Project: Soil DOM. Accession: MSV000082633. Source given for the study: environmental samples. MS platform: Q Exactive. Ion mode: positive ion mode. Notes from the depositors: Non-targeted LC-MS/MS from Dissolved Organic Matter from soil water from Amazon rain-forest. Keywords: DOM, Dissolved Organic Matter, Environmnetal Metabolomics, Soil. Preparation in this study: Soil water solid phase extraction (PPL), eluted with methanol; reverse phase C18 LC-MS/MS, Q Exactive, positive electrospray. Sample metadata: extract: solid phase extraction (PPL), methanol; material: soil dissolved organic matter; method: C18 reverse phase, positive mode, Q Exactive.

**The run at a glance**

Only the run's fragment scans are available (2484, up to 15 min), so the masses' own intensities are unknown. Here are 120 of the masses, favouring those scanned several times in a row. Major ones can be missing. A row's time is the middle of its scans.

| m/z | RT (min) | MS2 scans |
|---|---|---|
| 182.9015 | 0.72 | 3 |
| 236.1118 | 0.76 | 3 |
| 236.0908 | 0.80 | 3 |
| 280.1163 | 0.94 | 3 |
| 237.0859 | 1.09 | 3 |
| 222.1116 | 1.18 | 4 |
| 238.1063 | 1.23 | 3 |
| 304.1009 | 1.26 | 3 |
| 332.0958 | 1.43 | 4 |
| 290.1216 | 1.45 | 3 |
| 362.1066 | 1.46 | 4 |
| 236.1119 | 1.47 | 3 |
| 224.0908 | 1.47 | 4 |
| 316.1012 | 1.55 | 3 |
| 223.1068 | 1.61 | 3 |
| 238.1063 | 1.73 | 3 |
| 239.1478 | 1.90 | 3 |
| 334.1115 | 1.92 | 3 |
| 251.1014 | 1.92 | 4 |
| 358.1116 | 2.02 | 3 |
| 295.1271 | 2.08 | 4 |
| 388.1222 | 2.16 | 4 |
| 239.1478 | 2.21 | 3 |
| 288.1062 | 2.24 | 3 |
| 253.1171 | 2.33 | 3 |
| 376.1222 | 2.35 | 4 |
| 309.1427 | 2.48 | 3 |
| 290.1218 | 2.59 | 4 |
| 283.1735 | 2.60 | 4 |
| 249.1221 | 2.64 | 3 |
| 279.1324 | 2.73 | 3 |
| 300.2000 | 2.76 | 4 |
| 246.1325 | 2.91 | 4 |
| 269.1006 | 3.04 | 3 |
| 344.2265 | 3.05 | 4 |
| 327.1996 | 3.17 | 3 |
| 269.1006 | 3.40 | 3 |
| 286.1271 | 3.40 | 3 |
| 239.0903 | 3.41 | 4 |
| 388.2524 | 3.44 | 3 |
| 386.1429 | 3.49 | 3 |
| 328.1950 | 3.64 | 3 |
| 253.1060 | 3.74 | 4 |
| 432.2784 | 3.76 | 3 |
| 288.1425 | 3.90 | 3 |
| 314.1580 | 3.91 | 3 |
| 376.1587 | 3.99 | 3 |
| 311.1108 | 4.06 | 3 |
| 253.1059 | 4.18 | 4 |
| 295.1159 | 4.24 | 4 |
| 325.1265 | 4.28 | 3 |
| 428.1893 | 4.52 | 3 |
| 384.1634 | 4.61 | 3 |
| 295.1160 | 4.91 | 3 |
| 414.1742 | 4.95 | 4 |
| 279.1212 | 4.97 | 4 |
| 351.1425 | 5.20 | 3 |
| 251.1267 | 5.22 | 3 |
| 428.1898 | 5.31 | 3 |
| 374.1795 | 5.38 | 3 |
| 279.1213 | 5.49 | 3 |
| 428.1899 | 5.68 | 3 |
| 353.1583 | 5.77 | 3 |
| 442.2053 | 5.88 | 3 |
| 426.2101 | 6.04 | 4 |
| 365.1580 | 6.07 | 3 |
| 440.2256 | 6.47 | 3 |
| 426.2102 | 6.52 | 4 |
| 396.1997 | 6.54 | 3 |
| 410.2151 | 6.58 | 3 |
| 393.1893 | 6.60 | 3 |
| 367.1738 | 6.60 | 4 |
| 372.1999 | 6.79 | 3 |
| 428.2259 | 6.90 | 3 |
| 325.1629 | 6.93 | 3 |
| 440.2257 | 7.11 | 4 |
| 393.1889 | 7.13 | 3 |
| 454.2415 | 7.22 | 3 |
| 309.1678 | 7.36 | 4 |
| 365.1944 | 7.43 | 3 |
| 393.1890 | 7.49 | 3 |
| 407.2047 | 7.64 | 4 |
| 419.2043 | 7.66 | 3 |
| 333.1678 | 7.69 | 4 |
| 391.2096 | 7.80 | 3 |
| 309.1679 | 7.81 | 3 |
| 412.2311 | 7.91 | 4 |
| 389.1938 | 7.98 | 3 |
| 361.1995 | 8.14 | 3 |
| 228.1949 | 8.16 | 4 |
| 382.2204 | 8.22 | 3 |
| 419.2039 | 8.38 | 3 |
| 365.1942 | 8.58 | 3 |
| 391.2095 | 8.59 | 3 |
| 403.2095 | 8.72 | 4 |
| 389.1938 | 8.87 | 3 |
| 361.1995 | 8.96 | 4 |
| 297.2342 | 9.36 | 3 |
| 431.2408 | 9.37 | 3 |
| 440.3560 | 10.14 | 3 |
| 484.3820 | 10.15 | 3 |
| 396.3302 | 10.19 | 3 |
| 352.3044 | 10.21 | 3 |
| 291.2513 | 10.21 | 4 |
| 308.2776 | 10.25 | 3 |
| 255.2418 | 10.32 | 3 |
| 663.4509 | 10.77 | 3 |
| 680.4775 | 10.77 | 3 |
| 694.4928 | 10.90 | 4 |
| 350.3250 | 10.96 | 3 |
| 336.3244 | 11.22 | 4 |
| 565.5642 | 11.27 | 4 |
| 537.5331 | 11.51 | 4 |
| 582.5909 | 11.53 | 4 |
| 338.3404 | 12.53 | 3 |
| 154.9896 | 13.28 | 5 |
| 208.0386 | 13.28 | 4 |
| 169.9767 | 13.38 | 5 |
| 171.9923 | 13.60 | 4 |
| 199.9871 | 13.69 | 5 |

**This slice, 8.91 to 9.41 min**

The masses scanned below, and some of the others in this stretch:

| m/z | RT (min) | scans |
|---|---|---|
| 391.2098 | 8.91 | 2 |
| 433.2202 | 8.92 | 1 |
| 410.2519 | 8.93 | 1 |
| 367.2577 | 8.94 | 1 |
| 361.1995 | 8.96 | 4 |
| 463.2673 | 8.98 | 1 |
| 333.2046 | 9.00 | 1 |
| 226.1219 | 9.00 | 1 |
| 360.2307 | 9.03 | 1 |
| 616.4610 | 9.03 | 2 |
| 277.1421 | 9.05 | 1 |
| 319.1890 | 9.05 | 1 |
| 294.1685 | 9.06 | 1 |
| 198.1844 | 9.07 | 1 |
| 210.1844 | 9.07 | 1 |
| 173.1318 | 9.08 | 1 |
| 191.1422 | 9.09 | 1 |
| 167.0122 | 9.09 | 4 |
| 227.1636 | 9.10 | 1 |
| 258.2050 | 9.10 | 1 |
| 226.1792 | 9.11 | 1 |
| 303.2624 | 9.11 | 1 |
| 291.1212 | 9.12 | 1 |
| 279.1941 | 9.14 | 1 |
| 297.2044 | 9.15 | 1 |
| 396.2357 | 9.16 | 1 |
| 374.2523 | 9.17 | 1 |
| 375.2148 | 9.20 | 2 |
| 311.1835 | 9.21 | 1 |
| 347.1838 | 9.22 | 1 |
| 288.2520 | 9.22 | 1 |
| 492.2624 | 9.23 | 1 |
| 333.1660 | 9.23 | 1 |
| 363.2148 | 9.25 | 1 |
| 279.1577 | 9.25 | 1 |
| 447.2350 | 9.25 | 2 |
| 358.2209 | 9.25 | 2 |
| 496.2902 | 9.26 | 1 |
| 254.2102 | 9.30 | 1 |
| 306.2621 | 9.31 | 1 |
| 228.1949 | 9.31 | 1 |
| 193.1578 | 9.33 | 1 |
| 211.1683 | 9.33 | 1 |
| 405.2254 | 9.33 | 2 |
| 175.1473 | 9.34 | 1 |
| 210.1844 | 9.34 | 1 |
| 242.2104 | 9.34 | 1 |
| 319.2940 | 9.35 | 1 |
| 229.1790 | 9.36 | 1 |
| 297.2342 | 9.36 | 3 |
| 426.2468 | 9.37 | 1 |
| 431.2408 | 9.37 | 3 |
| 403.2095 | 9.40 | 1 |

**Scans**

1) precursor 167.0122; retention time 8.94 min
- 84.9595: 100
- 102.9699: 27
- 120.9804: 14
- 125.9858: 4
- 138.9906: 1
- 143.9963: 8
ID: Likely inorganic or metal-containing ion. Confidence 0.80.

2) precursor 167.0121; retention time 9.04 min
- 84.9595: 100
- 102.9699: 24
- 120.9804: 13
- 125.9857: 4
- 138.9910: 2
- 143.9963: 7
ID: Likely inorganic or metal-containing ion. Confidence 0.80.

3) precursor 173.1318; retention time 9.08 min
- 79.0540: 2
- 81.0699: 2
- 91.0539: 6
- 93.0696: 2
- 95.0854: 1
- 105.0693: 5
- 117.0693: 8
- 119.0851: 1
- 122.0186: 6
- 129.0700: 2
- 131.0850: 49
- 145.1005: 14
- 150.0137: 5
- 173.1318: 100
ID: The ion is C13H17+. Confidence 0.99.
Peaks: 81.0699 C6H9+ (C7H8 lost); 91.0539 C7H7+ (C6H10 lost); 105.0693 C8H9+ (C5H8 lost); 117.0693 C9H9+ (C4H8 lost); 131.0850 C10H11+ (C3H6 lost); 145.1005 C11H13+ (C2H4 lost); 173.1318 C13H17+ (precursor)

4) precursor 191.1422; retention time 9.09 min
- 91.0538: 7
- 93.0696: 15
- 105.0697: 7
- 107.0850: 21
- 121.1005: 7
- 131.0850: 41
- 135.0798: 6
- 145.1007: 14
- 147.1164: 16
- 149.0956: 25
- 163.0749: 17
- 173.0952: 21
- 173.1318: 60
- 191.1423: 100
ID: The ion is C13H19O+. Confidence 1.00.
Peaks: 91.0538 C7H7+ (C6H12O lost); 93.0696 C7H9+ (C6H10O lost); 105.0697 C8H9+ (C5H10O lost); 107.0850 C8H11+ (C5H8O lost); 121.1005 C9H13+ (C4H6O lost); 131.0850 C10H11+ (C3H8O lost); 135.0798 C9H11O+ (C4H8 lost); 145.1007 C11H13+ (C2H6O lost); 147.1164 C11H15+ (C2H4O lost); 149.0956 C10H13O+ (C3H6 lost); 173.1318 C13H17+ (H2O lost); 191.1423 C13H19O+ (precursor)

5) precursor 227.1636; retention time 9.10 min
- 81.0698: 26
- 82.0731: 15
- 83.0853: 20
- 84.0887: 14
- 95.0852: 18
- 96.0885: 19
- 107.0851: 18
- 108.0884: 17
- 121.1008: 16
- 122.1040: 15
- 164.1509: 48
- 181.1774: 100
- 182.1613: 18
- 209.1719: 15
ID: Likely formula C13H22O3 ([M+H]+, ion C13H23O3+).

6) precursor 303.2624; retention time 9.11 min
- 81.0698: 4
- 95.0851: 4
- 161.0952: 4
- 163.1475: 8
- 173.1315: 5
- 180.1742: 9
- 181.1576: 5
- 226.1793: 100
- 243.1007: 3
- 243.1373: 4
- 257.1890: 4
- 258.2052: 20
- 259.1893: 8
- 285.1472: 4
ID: Best ion formula, uncertain: C16H35N2O3+. Confidence 0.60.
Peaks: 95.0851 C7H11+; 161.0952 C11H13O+; 163.1475 C12H19+; 226.1793 C13H24NO2+; 258.2052 C14H28NO3+ (C2H7N lost)

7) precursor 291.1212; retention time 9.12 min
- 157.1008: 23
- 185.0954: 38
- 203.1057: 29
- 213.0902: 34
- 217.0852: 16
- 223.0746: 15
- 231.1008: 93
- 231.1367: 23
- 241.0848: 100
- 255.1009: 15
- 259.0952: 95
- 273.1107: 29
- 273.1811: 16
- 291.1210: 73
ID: The ion is C16H19O5+. Confidence 1.00.
Peaks: 157.1008 C12H13+ (C4H6O5 lost); 185.0954 C13H13O+ (C3H6O4 lost); 203.1057 C13H15O2+ (C3H4O3 lost); 213.0902 C14H13O2+ (C2H6O3 lost); 217.0852 C13H13O3+ (C3H6O2 lost); 223.0746 C15H11O2+; 231.1008 C14H15O3+ (C2H4O2 lost); 241.0848 C15H13O3+; 255.1009 C16H15O3+ (2 H2O lost); 259.0952 C15H15O4+ (CH4O lost); 273.1107 C16H17O4+ (H2O lost); 291.1210 C16H19O5+ (precursor)

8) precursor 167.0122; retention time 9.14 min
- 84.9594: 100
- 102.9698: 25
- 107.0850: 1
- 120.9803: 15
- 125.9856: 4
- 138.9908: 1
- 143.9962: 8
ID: Likely inorganic or metal-containing ion. Confidence 0.80.

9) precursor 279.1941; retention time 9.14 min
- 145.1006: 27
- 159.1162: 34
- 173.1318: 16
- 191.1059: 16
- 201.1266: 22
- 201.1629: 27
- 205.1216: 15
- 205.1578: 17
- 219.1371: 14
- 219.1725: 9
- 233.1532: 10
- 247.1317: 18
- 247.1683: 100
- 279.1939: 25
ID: The ion is C17H27O3+. Confidence 1.00.
Peaks: 145.1006 C11H13+ (C6H14O3 lost); 159.1162 C12H15+ (C5H12O3 lost); 173.1318 C13H17+ (C4H10O3 lost); 191.1059 C12H15O2+ (C5H12O lost); 201.1266 C14H17O+; 201.1629 C15H21+ (C2H6O3 lost); 205.1216 C13H17O2+ (C4H10O lost); 205.1578 C14H21O+ (C3H6O2 lost); 219.1371 C14H19O2+ (C3H8O lost); 219.1725 C15H23O+ (C2H4O2 lost); 233.1532 C15H21O2+ (C2H6O lost); 247.1683 C16H23O2+ (CH4O lost); 279.1939 C17H27O3+ (precursor)

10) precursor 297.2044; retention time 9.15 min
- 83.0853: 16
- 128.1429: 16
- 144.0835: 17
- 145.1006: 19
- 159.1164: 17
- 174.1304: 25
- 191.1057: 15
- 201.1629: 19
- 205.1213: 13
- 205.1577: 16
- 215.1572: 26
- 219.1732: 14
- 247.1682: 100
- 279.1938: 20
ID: Likely formula C17H28O4 ([M+H]+, ion C17H29O4+). Confidence 0.89.
Peaks: 83.0853 C6H11+; 145.1006 C11H13+; 159.1164 C12H15+; 201.1629 C15H21+; 205.1577 C14H21O+ (C3H8O3 lost); 219.1732 C15H23O+ (C2H6O3 lost); 247.1682 C16H23O2+; 279.1938 C17H27O3+ (H2O lost)

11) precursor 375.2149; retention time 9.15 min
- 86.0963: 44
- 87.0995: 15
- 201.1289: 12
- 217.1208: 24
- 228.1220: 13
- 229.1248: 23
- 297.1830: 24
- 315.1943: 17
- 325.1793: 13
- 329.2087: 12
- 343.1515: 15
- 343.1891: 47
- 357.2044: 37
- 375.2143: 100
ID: Losses from the precursor: H2O to 357.2044, CH4O to 343.1891, CH2O2 to 329.2087, C2H4O2 to 315.1943. Low-mass fragments fit 86.0963 C5H12N+. Often a marker: 86.0963 (leucine or isoleucine immonium); isomers are possible.

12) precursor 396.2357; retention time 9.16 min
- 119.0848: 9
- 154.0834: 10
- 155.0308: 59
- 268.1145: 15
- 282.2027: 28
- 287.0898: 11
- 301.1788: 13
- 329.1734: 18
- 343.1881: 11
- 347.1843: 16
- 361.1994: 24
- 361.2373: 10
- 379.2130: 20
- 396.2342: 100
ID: Likely formula C19H35NO6 ([M+Na]+, ion C19H35NNaO6+). This ion alone may not settle the call. Confidence 0.78.
Peaks: 119.0848 C9H11+; 154.0834 C6H13NNaO2+; 155.0308 C5H8NaO4+; 268.1145 C11H19NNaO5+ (C8H16O lost); 282.2027 C14H29NNaO3+ (C5H6O3 lost); 301.1788 C19H25O3+; 396.2342 C19H35NNaO6+ (precursor)

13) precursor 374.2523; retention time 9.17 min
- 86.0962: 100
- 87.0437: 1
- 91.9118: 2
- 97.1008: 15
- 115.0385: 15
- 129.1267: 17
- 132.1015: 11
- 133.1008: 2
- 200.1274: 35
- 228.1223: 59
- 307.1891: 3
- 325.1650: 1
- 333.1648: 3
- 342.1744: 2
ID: Comes out with scan 12, and together they fit one molecule, C19H35NO6, as [M+Na]+ there and [M+H]+ here. That would make the ion C19H36NO6+.
Peaks: 86.0962 C5H12N+; 97.1008 C7H13+; 115.0385 C5H7O3+; 129.1267 C8H17O+; 132.1015 C6H14NO2+; 200.1274 C10H18NO3+ (C9H18O3 lost); 228.1223 C11H18NO4+ (C8H18O2 lost)

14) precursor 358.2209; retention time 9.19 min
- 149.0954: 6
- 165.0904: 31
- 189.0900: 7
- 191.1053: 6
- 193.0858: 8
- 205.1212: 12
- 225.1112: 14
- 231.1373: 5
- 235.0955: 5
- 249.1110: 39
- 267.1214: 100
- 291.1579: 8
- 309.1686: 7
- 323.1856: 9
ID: Likely formula C18H28O6 ([M+NH4]+, ion C18H32NO6+). Much of the strong signal is not assigned to this ion.

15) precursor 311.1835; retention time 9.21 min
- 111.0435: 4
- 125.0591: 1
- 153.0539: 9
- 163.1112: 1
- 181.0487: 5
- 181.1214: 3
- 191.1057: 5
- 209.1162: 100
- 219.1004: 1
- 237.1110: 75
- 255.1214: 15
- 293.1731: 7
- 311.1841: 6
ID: Likely formula C17H26O5 ([M+H]+, ion C17H27O5+). Confidence 0.83.
Peaks: 111.0435 C6H7O2+; 153.0539 C8H9O3+ (C9H18O2 lost); 181.0487 C9H9O4+ (C8H18O lost); 191.1057 C12H15O2+ (C5H12O3 lost); 209.1162 C12H17O3+ (C5H10O2 lost); 237.1110 C13H17O4+ (C4H10O lost); 255.1214 C13H19O5+ (C4H8 lost); 293.1731 C17H25O4+ (H2O lost); 311.1841 C17H27O5+ (precursor)

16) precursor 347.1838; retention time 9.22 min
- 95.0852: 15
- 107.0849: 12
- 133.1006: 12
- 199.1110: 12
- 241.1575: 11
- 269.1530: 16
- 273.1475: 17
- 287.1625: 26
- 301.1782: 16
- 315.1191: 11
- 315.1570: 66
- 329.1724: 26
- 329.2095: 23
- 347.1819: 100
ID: The ion is C20H27O5+. Confidence 1.00.
Peaks: 95.0852 C7H11+; 107.0849 C8H11+; 133.1006 C10H13+; 199.1110 C14H15O+ (C6H12O4 lost); 241.1575 C17H21O+ (C3H6O4 lost); 269.1530 C18H21O2+ (C2H6O3 lost); 273.1475 C17H21O3+ (C3H6O2 lost); 287.1625 C18H23O3+ (C2H4O2 lost); 301.1782 C19H25O3+ (CH2O2 lost); 315.1570 C19H23O4+ (CH4O lost); 329.1724 C20H25O4+ (H2O lost); 347.1819 C20H27O5+ (precursor)

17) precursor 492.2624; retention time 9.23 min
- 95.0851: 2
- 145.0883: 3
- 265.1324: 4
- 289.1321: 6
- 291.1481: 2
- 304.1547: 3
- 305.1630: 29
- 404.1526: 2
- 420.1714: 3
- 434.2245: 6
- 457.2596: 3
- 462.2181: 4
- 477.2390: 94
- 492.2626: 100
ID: Best ion formula, uncertain: C32H34N3O2+. Confidence 0.80.
Peaks: 265.1324 C17H17N2O+; 289.1321 C19H17N2O+; 305.1630 C20H21N2O+ (C12H13NO lost); 477.2390 C31H31N3O2+•; 492.2626 C32H34N3O2+ (precursor)

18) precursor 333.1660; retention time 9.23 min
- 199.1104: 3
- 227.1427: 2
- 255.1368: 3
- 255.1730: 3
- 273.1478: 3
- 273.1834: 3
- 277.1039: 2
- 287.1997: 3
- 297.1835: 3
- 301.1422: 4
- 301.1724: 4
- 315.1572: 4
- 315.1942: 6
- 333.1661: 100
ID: Comes out with scan 15, and together they fit one molecule, C17H26O5, as [M+H]+ there and [M+Na]+ here. The ion is then C17H26NaO5+.
Peaks: 199.1104 C14H15O+; 227.1427 C16H19O+; 255.1368 C17H19O2+; 273.1478 C17H21O3+; 277.1039 C13H18NaO5+ (C4H8 lost); 333.1661 C17H26NaO5+ (precursor)

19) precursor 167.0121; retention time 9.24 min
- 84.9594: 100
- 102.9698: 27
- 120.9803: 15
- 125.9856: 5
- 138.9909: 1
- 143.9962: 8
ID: Likely inorganic or metal-containing ion. Confidence 0.80.

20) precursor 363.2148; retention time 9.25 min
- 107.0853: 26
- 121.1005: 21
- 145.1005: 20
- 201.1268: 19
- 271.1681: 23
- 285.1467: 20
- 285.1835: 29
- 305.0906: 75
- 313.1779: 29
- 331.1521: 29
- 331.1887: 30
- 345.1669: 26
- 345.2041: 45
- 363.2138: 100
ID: Likely formula C21H30O5 ([M+H]+, ion C21H31O5+). Confidence 0.71.
Ranked candidates for C21H30O5 [M+H]+: ludongnin G, COC1OCC2(C)CCCC3(COC(=O)C45CC(CCC43)C(C)C5=O)C12 0.07; C=C1C2CCC3C(C2)(C(=O)OC2CCC(C)(C)C4C(OC)OCC243)C1O 0.06; COC1C=C(CCC2(C)C(C)CCC3(C)C(C(=O)O)=CCCC32)C(=O)O1 0.04; COC1CC2C3(C)CCC(OC3=O)C2(C)C23CCC(C(C)C)(C=C12)OO3 0.03; other 0.80
Peaks: 107.0853 C8H11+; 121.1005 C9H13+; 145.1005 C11H13+; 201.1268 C14H17O+ (C7H14O4 lost); 271.1681 C18H23O2+ (C3H8O3 lost); 285.1467 C18H21O3+; 285.1835 C19H25O2+ (C2H6O3 lost); 313.1779 C20H25O3+; 331.1887 C20H27O4+ (CH4O lost); 345.2041 C21H29O4+ (H2O lost); 363.2138 C21H31O5+ (precursor)

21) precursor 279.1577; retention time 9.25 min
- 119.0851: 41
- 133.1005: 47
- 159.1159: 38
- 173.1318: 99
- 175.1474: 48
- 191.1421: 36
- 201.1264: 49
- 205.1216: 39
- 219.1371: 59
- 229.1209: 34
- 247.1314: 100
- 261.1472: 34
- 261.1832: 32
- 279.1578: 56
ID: The ion is C16H23O4+. Confidence 1.00.
Peaks: 119.0851 C9H11+ (C7H12O4 lost); 133.1005 C10H13+ (C6H10O4 lost); 159.1159 C12H15+ (C4H8O4 lost); 173.1318 C13H17+ (C3H6O4 lost); 175.1474 C13H19+ (C3H4O4 lost); 191.1421 C13H19O+ (C3H4O3 lost); 201.1264 C14H17O+ (C2H6O3 lost); 205.1216 C13H17O2+ (C3H6O2 lost); 219.1371 C14H19O2+ (C2H4O2 lost); 229.1209 C15H17O2+; 247.1314 C15H19O3+ (CH4O lost); 261.1472 C16H21O3+ (H2O lost); 279.1578 C16H23O4+ (precursor)

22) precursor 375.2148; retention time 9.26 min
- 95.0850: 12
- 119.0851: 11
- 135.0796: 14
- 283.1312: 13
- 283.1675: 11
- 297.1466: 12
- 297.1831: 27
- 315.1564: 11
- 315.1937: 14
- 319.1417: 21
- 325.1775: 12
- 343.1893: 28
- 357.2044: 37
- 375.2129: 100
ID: The ion is C22H31O5+. Confidence 1.00.
Peaks: 95.0850 C7H11+; 119.0851 C9H11+; 135.0796 C9H11O+; 283.1675 C19H23O2+ (C3H8O3 lost); 297.1466 C19H21O3+; 297.1831 C20H25O2+ (C2H6O3 lost); 315.1937 C20H27O3+ (C2H4O2 lost); 325.1775 C21H25O3+; 343.1893 C21H27O4+ (CH4O lost); 357.2044 C22H29O4+ (H2O lost); 375.2129 C22H31O5+ (precursor)

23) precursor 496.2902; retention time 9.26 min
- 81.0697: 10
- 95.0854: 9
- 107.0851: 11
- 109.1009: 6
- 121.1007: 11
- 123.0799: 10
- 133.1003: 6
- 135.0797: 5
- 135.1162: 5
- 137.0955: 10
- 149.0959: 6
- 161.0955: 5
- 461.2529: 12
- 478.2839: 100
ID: Losses from the precursor: H2O + NH3 to 461.2529. Low-mass fragments fit 149.0959 C10H13O+, 137.0955 C9H13O+, 135.1162 C10H15+, 133.1003 C10H13+, 123.0799 C8H11O+, 121.1007 C9H13+, 109.1009 C8H13+, 107.0851 C8H11+, 95.0854 C7H11+, 81.0697 C6H9+.

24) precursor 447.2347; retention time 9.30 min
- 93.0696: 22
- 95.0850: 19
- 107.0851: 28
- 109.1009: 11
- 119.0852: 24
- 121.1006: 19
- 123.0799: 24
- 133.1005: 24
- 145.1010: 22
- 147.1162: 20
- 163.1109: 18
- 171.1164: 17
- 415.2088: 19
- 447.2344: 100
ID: Best ion formula, uncertain: C25H35O7+. Confidence 0.84.
Peaks: 93.0696 C7H9+; 95.0850 C7H11+; 107.0851 C8H11+; 109.1009 C8H13+; 119.0852 C9H11+; 121.1006 C9H13+; 123.0799 C8H11O+; 133.1005 C10H13+; 145.1010 C11H13+; 147.1162 C11H15+; 163.1109 C11H15O+; 171.1164 C13H15+; 415.2088 C24H31O6+ (CH4O lost); 447.2344 C25H35O7+ (precursor)

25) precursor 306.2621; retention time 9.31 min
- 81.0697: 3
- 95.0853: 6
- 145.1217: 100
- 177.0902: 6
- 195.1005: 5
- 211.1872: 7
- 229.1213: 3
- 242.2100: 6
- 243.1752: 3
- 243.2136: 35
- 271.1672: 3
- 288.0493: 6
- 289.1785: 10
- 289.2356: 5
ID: Best ion formula, uncertain: C16H36NO4+. This scan alone may not settle the call. Confidence 0.76.
Peaks: 95.0853 C7H11+; 145.1217 C8H17O2+ (C8H19NO2 lost); 242.2100 C14H28NO2+; 289.2356 C16H33O4+ (NH3 lost)

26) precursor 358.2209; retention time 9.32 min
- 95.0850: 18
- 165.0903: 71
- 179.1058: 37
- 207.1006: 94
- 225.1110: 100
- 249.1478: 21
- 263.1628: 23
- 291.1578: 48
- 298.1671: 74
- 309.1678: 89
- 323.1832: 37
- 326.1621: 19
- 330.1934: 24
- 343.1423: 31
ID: Likely formula C18H28O6 ([M+NH4]+, ion C18H32NO6+). Confidence 0.80.
Peaks: 95.0850 C7H11+; 165.0903 C10H13O2+ (C8H19NO4 lost); 179.1058 C11H15O2+ (C7H17NO4 lost); 225.1110 C12H17O4+ (C6H15NO2 lost); 249.1478 C15H21O3+; 263.1628 C16H23O3+; 291.1578 C17H23O4+; 309.1678 C17H25O5+; 323.1832 C18H27O5+ (H2O + NH3 lost)

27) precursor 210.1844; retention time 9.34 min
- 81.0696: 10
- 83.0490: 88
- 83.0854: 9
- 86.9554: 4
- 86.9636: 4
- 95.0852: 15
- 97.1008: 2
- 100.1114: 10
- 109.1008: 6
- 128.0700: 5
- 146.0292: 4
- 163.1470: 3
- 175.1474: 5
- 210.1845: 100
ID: The ion is C13H24NO+. Confidence 0.99.
Peaks: 81.0696 C6H9+ (C7H15NO lost); 83.0490 C5H7O+ (C8H17N lost); 83.0854 C6H11+ (C7H13NO lost); 95.0852 C7H11+ (C6H13NO lost); 100.1114 C6H14N+ (C7H10O lost); 109.1008 C8H13+ (C5H11NO lost); 175.1474 C13H19+ (H2O + NH3 lost); 210.1845 C13H24NO+ (precursor)

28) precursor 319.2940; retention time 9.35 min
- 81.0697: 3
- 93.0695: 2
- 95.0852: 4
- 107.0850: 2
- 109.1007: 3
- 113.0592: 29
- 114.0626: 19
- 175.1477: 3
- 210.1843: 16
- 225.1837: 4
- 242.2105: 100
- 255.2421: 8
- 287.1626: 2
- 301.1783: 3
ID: Low-mass fragments fit 113.0592 C6H9O2+. Formula candidates: C17H39N2O3+, score 0.09.

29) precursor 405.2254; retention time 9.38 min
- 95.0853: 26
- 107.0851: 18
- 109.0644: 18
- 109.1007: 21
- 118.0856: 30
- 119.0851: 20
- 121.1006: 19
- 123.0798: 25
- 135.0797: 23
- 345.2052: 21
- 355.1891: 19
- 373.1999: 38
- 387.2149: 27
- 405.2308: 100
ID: Losses from the precursor: H2O to 387.2149, CH4O to 373.1999, C2H4O2 to 345.2052. Low-mass fragments fit 135.0797 C9H11O+, 123.0798 C8H11O+, 121.1006 C9H13+, 119.0851 C9H11+, 118.0856 C5H12NO2+, 109.1007 C8H13+, 109.0644 C7H9O+, 107.0851 C8H11+, 95.0853 C7H11+.

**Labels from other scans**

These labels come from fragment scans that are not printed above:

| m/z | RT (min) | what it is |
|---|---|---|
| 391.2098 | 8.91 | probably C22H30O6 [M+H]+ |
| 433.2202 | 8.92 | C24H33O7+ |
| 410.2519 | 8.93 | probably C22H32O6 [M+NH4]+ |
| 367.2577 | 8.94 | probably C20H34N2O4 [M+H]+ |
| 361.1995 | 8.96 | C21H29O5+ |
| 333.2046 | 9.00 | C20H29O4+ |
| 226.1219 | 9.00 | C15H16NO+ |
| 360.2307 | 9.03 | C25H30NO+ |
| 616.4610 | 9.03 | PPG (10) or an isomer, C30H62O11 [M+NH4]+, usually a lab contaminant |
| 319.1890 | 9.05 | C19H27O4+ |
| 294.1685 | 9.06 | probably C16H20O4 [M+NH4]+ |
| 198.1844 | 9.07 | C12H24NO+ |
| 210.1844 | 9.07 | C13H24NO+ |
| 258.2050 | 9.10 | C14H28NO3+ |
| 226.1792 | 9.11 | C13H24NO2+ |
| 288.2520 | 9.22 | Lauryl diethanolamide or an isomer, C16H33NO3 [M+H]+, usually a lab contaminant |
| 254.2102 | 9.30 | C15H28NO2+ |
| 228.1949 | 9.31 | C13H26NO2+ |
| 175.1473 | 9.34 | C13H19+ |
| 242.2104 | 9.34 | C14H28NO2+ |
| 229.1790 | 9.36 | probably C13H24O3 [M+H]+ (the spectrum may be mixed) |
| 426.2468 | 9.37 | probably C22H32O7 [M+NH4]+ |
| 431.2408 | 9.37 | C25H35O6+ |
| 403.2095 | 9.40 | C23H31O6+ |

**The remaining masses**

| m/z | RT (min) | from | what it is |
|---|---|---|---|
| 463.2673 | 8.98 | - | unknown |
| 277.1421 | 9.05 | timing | probably [M+H]+ of the molecule that gives 294.1685 (C16H20O4) |
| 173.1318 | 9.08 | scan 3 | C13H17+ |
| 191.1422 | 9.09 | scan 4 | C13H19O+ |
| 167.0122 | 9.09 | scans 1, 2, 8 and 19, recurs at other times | probably an inorganic or metal-containing ion (perhaps background, or a peak's tail) |
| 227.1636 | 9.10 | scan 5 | probably C13H22O3 [M+H]+ |
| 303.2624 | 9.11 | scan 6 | tentatively C16H35N2O3+ |
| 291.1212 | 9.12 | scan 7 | C16H19O5+ |
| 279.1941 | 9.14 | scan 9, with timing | probably [M+H-H2O]+ of the molecule that gives 297.2044 (C17H28O4) |
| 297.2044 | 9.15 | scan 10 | probably C17H28O4 [M+H]+ |
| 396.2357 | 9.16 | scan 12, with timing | probably [M+Na]+ of the molecule that gives 374.2523 (C19H35NO6) |
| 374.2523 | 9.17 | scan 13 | probably C19H35NO6 [M+H]+ |
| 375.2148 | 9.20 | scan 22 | C22H31O5+ |
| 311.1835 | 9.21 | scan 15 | probably C17H26O5 [M+H]+ |
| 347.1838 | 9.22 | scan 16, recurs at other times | C20H27O5+ (perhaps background, or a peak's tail) |
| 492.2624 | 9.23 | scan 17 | tentatively C32H34N3O2+ |
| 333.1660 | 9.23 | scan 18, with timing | probably [M+Na]+ of the molecule that gives 311.1835 (C17H26O5) |
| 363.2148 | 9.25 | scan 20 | probably C21H30O5 [M+H]+ |
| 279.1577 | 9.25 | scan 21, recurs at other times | C16H23O4+ (perhaps background, or a peak's tail) |
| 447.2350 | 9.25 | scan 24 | tentatively C25H35O7+ |
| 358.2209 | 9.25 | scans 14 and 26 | probably C18H28O6 [M+NH4]+ (the spectrum may be mixed) |
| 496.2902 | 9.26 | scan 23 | unknown |
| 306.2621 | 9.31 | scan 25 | tentatively C16H36NO4+ |
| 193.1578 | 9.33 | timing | probably [M+H-2H2O]+ of the molecule that gives 229.1790 (C13H24O3) |
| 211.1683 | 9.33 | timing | probably [M+H-H2O]+ of the molecule that gives 229.1790 (C13H24O3) |
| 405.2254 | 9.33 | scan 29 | unknown |
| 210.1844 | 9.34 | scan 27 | C13H24NO+ |
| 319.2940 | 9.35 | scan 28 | unknown |
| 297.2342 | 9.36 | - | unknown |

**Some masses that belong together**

- At 9.06 min, 2 masses probably come from one molecule, C16H20O4: 294.1685 [M+NH4]+ and 277.1421 [M+H]+.
- At 9.15 min, 2 masses probably come from one molecule, C17H28O4: 297.2044 [M+H]+ and 279.1941 [M+H-H2O]+.
- At 9.17 min, 2 masses probably come from one molecule, C19H35NO6: 374.2523 [M+H]+ and 396.2357 [M+Na]+.
- At 9.21 min, 2 masses probably come from one molecule, C17H26O5: 311.1835 [M+H]+ and 333.1660 [M+Na]+.
- At 9.36 min, 3 masses probably come from one molecule, C13H24O3: 229.1790 [M+H]+, 211.1683 [M+H-H2O]+ and 193.1578 [M+H-2H2O]+.